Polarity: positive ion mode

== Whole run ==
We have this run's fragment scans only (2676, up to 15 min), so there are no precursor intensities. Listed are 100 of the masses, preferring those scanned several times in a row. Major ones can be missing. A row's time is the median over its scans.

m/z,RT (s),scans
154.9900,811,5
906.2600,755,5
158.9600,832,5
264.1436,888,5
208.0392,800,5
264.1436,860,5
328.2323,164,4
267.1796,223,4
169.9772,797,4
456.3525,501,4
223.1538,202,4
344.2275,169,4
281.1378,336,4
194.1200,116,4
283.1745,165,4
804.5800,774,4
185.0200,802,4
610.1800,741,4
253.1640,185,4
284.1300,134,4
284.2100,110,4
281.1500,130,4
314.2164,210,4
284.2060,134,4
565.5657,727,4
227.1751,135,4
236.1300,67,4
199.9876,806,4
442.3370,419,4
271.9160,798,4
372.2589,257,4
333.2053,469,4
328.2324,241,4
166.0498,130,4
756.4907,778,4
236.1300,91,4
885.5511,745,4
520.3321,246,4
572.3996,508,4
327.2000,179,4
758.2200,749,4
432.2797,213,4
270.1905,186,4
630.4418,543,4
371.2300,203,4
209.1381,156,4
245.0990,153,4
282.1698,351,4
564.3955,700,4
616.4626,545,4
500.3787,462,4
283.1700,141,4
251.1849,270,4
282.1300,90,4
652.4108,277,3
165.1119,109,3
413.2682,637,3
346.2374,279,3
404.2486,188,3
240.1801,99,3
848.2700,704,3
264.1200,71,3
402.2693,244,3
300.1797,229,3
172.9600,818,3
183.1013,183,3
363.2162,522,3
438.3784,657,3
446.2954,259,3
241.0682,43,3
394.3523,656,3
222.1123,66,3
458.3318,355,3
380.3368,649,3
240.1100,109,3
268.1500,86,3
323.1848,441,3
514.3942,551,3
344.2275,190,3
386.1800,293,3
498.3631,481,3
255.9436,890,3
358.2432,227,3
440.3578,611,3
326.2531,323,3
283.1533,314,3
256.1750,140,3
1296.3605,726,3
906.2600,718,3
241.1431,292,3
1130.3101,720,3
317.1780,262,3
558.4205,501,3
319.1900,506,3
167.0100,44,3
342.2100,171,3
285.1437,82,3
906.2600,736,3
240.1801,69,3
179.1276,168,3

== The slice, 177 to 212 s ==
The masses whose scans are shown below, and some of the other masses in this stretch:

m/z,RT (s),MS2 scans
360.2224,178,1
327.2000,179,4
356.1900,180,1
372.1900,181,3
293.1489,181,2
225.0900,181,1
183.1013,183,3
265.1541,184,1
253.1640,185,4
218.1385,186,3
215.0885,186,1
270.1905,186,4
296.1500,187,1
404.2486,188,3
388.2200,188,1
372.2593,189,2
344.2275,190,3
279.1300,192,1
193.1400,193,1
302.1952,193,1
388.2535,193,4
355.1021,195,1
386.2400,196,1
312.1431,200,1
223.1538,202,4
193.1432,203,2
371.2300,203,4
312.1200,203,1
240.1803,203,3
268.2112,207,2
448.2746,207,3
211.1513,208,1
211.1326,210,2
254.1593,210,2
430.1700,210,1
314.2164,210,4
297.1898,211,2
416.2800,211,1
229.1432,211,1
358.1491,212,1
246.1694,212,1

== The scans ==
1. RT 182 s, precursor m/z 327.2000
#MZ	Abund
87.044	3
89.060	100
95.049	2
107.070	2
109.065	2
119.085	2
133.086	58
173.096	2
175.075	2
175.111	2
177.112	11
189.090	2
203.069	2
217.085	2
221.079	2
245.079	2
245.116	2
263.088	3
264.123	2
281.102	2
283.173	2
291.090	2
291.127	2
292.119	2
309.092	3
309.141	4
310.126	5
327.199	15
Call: [M+H]+ of C14H30O8; probably heptaethylene glycol, OCCOCCOCCOCCOCCOCCOCCO or a near isomer. (p = 0.70).
Possible structures for C14H30O8 [M+H]+ (probability):
- heptaethylene glycol, OCCOCCOCCOCCOCCOCCOCCO: 14%
- other: 86%

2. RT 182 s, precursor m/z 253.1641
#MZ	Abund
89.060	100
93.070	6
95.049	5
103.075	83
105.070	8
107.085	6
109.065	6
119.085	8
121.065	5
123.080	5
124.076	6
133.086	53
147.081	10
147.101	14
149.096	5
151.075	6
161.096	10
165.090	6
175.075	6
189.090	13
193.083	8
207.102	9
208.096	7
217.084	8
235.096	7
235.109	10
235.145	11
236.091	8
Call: [M+H]+ of C11H24O6; a weak lead is 2,5,8,11,14-Pentaoxahexadecan-16-ol, COCCOCCOCCOCCOCCO or something close to it. (p = 0.55).
Possible structures for C11H24O6 [M+H]+ (probability):
- 2,5,8,11,14-Pentaoxahexadecan-16-ol, COCCOCCOCCOCCOCCO: 42%
- other: 58%

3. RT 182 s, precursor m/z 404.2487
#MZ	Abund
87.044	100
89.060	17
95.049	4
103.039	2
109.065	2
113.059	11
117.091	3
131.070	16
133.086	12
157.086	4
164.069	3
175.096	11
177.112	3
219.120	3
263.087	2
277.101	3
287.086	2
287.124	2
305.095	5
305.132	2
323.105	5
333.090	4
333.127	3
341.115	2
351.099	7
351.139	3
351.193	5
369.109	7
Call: Tentative composition C16H38NO10+. This ion alone may not settle the call. (p = 0.80)

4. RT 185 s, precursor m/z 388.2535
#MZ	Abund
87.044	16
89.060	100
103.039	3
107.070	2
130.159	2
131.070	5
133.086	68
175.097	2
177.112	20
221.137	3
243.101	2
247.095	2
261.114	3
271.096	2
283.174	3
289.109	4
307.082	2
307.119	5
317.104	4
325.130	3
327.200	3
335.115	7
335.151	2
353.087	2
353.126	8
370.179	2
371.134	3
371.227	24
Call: Precursor loses NH3 to 371.227. Fragments: 371.227 C16H35O9+, 89.060 C4H9O2+. [M+NH4]+ of C16H34O9, probably Octaethylene glycol, OCCOCCOCCOCCOCCOCCOCCOCCO. (p = 0.87).
Possible structures for C16H34O9 [M+NH4]+ (probability):
- Octaethylene glycol, OCCOCCOCCOCCOCCOCCOCCOCCO: 87%
- other: 13%

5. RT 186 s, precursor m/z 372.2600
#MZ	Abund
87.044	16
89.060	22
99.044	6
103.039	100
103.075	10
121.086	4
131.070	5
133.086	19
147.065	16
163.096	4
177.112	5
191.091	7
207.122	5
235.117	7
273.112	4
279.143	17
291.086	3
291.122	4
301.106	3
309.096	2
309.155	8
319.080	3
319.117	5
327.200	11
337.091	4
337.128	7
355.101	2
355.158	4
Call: C16H38NO8+; most likely C16H34O8 as [M+NH4]+. No structure assigned. (p = 0.80).
Possible structures for C16H34O8 [M+NH4]+ (probability):
- CCOCCOCCOCCOCCOCCOCCOCCO: 13%
- other: 87%

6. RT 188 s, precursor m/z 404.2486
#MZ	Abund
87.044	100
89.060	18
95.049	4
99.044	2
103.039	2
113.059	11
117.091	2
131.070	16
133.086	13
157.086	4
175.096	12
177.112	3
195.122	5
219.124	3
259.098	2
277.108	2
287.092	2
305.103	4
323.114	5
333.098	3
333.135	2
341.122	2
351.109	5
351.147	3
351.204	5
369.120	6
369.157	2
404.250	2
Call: Tentative composition C16H38NO10+. This ion alone may not settle the call. (p = 0.88)

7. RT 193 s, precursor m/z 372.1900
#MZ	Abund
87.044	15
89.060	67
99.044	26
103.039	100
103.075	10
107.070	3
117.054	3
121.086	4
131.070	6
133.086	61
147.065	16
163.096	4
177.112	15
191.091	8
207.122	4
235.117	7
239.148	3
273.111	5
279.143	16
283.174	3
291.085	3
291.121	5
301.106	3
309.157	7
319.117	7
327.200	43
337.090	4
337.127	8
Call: Low-mass fragments fit 147.065 C6H11O4+, 103.039 C4H7O3+, 99.044 C5H7O2+, 89.060 C4H9O2+, 87.044 C4H7O2+.

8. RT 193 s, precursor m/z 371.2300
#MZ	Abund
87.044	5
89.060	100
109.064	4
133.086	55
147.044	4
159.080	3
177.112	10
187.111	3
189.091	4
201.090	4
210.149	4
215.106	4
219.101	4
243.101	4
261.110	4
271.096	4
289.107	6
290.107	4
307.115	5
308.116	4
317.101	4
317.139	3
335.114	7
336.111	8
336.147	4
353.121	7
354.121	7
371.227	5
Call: Low-mass fragments fit 89.060 C4H9O2+, 87.044 C4H7O2+.

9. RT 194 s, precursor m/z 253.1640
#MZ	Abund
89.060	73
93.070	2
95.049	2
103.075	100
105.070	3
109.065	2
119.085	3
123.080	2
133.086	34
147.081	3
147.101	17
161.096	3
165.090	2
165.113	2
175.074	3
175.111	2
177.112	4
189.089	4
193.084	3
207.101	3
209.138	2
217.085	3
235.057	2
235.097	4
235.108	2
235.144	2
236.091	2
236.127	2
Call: [M+H]+ of C11H24O6; a weak lead is 2,5,8,11,14-Pentaoxahexadecan-16-ol, COCCOCCOCCOCCOCCO or something close to it. (p = 0.55).
Possible structures for C11H24O6 [M+H]+ (probability):
- 2,5,8,11,14-Pentaoxahexadecan-16-ol, COCCOCCOCCOCCOCCO: 21%
- other: 79%

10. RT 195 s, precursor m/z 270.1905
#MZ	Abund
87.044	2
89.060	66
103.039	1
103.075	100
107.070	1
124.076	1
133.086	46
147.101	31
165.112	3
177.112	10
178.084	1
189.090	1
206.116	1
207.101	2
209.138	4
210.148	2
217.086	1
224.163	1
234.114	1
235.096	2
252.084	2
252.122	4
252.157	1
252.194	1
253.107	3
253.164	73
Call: This mass peaks at the same time as that of scan 2, and the two masses fit one molecule, C11H24O6, as [M+H]+ there and [M+NH4]+ here. C11H24O6, seen as [M+NH4]+; assigned to 2,5,8,11,14-Pentaoxahexadecan-16-ol, COCCOCCOCCOCCOCCO. (p = 0.95).
Possible structures for C11H24O6 [M+NH4]+ (probability):
- 2,5,8,11,14-Pentaoxahexadecan-16-ol, COCCOCCOCCOCCOCCO: 95%
- other: 5%

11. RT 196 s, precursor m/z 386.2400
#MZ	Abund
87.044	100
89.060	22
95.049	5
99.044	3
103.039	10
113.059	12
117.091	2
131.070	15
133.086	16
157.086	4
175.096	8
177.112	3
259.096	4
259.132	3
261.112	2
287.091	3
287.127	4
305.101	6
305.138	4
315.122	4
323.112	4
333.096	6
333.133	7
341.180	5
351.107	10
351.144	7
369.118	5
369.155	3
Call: Low-mass fragments fit 131.070 C6H11O3+, 113.059 C6H9O2+, 103.039 C4H7O3+, 89.060 C4H9O2+, 87.044 C4H7O2+.

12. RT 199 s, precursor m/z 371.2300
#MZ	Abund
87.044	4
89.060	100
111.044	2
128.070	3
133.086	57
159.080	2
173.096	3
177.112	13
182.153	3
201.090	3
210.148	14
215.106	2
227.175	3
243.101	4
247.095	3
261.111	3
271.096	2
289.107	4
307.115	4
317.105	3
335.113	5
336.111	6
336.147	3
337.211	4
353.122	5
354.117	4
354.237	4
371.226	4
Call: Low-mass fragments fit 89.060 C4H9O2+.

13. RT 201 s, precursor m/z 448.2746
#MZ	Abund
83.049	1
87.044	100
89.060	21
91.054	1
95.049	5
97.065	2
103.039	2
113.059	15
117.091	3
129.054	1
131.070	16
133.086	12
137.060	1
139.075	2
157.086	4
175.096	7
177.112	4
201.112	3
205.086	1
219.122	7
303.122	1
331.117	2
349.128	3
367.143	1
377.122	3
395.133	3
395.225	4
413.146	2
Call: Peaks explained: 131.070 C6H11O3+, 113.059 C6H9O2+, 89.060 C4H9O2+, 87.044 C4H7O2+. Tentative composition C18H42NO11+. (p = 0.66)

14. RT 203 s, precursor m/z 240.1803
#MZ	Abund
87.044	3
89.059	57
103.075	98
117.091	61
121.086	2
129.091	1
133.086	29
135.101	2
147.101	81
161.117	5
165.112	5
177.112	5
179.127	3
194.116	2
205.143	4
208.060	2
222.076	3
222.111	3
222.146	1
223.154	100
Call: Precursor loses NH3 to 223.154. [M+NH4]+ of C10H22O5; best candidate, uncertain: Tetraglyme, COCCOCCOCCOCCOC. (p = 0.64). Likely class: Organooxygen compounds.
Possible structures for C10H22O5 [M+NH4]+ (probability):
- Tetraglyme, COCCOCCOCCOCCOC: 64%
- 2-[2-[2-(3-methoxypropoxy)ethoxy]ethoxy]ethanol, COCCCOCCOCCOCCO: 5%
- OCCCOCCCOCCOCCO (in silico): 3%
- other: 28%

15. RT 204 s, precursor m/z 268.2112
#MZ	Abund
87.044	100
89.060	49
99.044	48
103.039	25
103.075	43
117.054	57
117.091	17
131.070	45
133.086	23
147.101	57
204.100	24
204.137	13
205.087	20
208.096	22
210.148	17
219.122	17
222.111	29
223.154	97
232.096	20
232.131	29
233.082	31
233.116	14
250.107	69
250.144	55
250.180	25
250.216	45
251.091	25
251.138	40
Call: Precursor loses C2H7N to 223.154. C12H30NO5+; most likely C12H26O5 as [M+NH4]+. No structure assigned. A better scan would help confirm this. (p = 0.80)

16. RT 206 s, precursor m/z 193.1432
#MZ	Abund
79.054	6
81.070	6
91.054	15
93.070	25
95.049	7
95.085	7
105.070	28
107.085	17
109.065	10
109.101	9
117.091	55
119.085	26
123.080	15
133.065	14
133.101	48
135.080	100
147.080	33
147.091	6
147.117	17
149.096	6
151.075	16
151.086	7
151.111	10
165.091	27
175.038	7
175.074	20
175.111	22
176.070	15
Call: Fragments: 117.091 C6H13O2+, 105.070 C8H9+, 93.070 C7H9+. C9H21O4+; most likely C9H20O4 as [M+H]+. No structure assigned. Some main peaks are unassigned, so the spectrum may be mixed.

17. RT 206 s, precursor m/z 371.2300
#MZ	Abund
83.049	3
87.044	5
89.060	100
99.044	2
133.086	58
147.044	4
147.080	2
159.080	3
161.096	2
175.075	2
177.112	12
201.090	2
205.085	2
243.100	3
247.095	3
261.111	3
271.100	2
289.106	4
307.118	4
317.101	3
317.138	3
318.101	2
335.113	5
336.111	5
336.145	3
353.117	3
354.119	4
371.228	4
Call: Low-mass fragments fit 89.060 C4H9O2+, 87.044 C4H7O2+.

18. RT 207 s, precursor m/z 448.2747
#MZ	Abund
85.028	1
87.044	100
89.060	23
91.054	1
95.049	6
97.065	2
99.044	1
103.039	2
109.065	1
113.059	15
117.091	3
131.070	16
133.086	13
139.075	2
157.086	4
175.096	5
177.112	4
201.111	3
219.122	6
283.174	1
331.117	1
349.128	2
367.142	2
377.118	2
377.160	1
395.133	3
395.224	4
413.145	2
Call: Tentative composition C18H42NO11+. (p = 0.66)

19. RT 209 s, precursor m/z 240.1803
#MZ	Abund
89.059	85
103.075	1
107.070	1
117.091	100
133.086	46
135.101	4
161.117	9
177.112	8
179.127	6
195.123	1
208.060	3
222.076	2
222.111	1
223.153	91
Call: Precursor loses NH3 to 223.153. [M+NH4]+ of C10H22O5; best candidate, uncertain: 3,6,9,12-Tetraoxatetradecan-1-ol, CCOCCOCCOCCOCCO. (p = 0.69).
Possible structures for C10H22O5 [M+NH4]+ (probability):
- 3,6,9,12-Tetraoxatetradecan-1-ol, CCOCCOCCOCCOCCO: 69%
- other: 31%

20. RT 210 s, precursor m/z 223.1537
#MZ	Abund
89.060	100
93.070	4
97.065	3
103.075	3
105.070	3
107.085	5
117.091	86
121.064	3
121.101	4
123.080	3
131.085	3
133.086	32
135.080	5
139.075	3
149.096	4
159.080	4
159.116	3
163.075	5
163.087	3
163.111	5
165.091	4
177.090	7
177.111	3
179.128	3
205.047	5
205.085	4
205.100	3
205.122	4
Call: Elutes with scan 14, and together they fit one molecule, C10H22O5, as [M+NH4]+ there and [M+H]+ here. Going by this scan only: [M+H]+ of C10H22O5; best candidate, uncertain: 3,6,9,12-Tetraoxatetradecan-1-ol, CCOCCOCCOCCOCCO. (p = 0.57).
Possible structures for C10H22O5 [M+H]+ (probability):
- 3,6,9,12-Tetraoxatetradecan-1-ol, CCOCCOCCOCCOCCO: 57%
- other: 43%

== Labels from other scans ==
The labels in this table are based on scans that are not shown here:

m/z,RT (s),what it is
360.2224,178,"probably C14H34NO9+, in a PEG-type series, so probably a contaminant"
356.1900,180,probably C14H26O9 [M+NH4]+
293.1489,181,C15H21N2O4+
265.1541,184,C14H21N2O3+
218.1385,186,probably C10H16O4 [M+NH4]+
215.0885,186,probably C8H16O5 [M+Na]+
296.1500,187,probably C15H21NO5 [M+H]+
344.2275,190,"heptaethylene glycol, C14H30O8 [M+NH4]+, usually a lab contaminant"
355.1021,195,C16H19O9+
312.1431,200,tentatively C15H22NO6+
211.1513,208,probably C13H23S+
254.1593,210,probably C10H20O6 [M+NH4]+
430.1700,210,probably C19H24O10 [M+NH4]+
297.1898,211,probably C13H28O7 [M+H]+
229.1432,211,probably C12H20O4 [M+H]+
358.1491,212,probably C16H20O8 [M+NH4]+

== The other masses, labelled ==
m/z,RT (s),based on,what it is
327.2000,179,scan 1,"likely heptaethylene glycol or an isomer, C14H30O8 [M+H]+, usually a lab contaminant"
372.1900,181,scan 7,unassigned
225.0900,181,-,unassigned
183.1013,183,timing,probably [M+H-H2O]+ of the molecule that gives 218.1385 (C10H16O4)
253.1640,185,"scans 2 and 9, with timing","probably [M+H]+ of the molecule that gives 270.1905 (2,5,8,11,14-Pentaoxahexadecan-16-ol), usually a lab contaminant"
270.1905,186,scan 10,"2,5,8,11,14-Pentaoxahexadecan-16-ol, C11H24O6 [M+NH4]+, usually a lab contaminant"
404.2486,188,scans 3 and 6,"tentatively C16H38NO10+, in a PEG-type series, so probably a contaminant"
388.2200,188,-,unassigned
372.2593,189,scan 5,probably C16H34O8 [M+NH4]+
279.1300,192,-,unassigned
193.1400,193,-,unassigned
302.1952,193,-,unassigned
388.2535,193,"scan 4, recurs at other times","likely Octaethylene glycol, C16H34O9 [M+NH4]+, usually a lab contaminant (perhaps background, or a peak's tail)"
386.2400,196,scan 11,unassigned
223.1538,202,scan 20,"tentatively 3,6,9,12-Tetraoxatetradecan-1-ol, C10H22O5 [M+H]+, usually a lab contaminant"
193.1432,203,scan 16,probably C9H20O4 [M+H]+ (the spectrum may be mixed)
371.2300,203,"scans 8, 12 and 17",unassigned
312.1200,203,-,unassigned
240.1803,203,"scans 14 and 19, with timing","tentatively Tetraglyme, C10H22O5 [M+NH4]+, usually a lab contaminant, though it may just be [M+NH4]+ of the molecule that gives 223.1538 (tentatively 3,6,9,12-Tetraoxatetradecan-1-ol), usually a lab contaminant"
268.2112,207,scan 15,probably C12H26O5 [M+NH4]+
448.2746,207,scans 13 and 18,"tentatively C18H42NO11+, in a PEG-type series, so probably a contaminant"
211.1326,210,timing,probably [M+H-H2O]+ of the molecule that gives 229.1432 (C12H20O4)
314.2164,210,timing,probably [M+NH4]+ of the molecule that gives 297.1898 (C13H28O7)
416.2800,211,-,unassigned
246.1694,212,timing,probably [M+NH4]+ of the molecule that gives 229.1432 (C12H20O4)

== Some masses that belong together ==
- At 186 s, 2 masses probably come from one molecule, C10H16O4: 218.1385 [M+NH4]+ and 183.1013 [M+H-H2O]+.
- At 186 s, 2 masses probably come from one molecule, 2,5,8,11,14-Pentaoxahexadecan-16-ol (C11H24O6), usually a lab contaminant: 270.1905 [M+NH4]+ and 253.1640 [M+H]+.
- At 211 s, 2 masses probably come from one molecule, C13H28O7: 297.1898 [M+H]+ and 314.2164 [M+NH4]+.
- At 211 s, 3 masses probably come from one molecule, C12H20O4: 229.1432 [M+H]+, 246.1694 [M+NH4]+ and 211.1326 [M+H-H2O]+.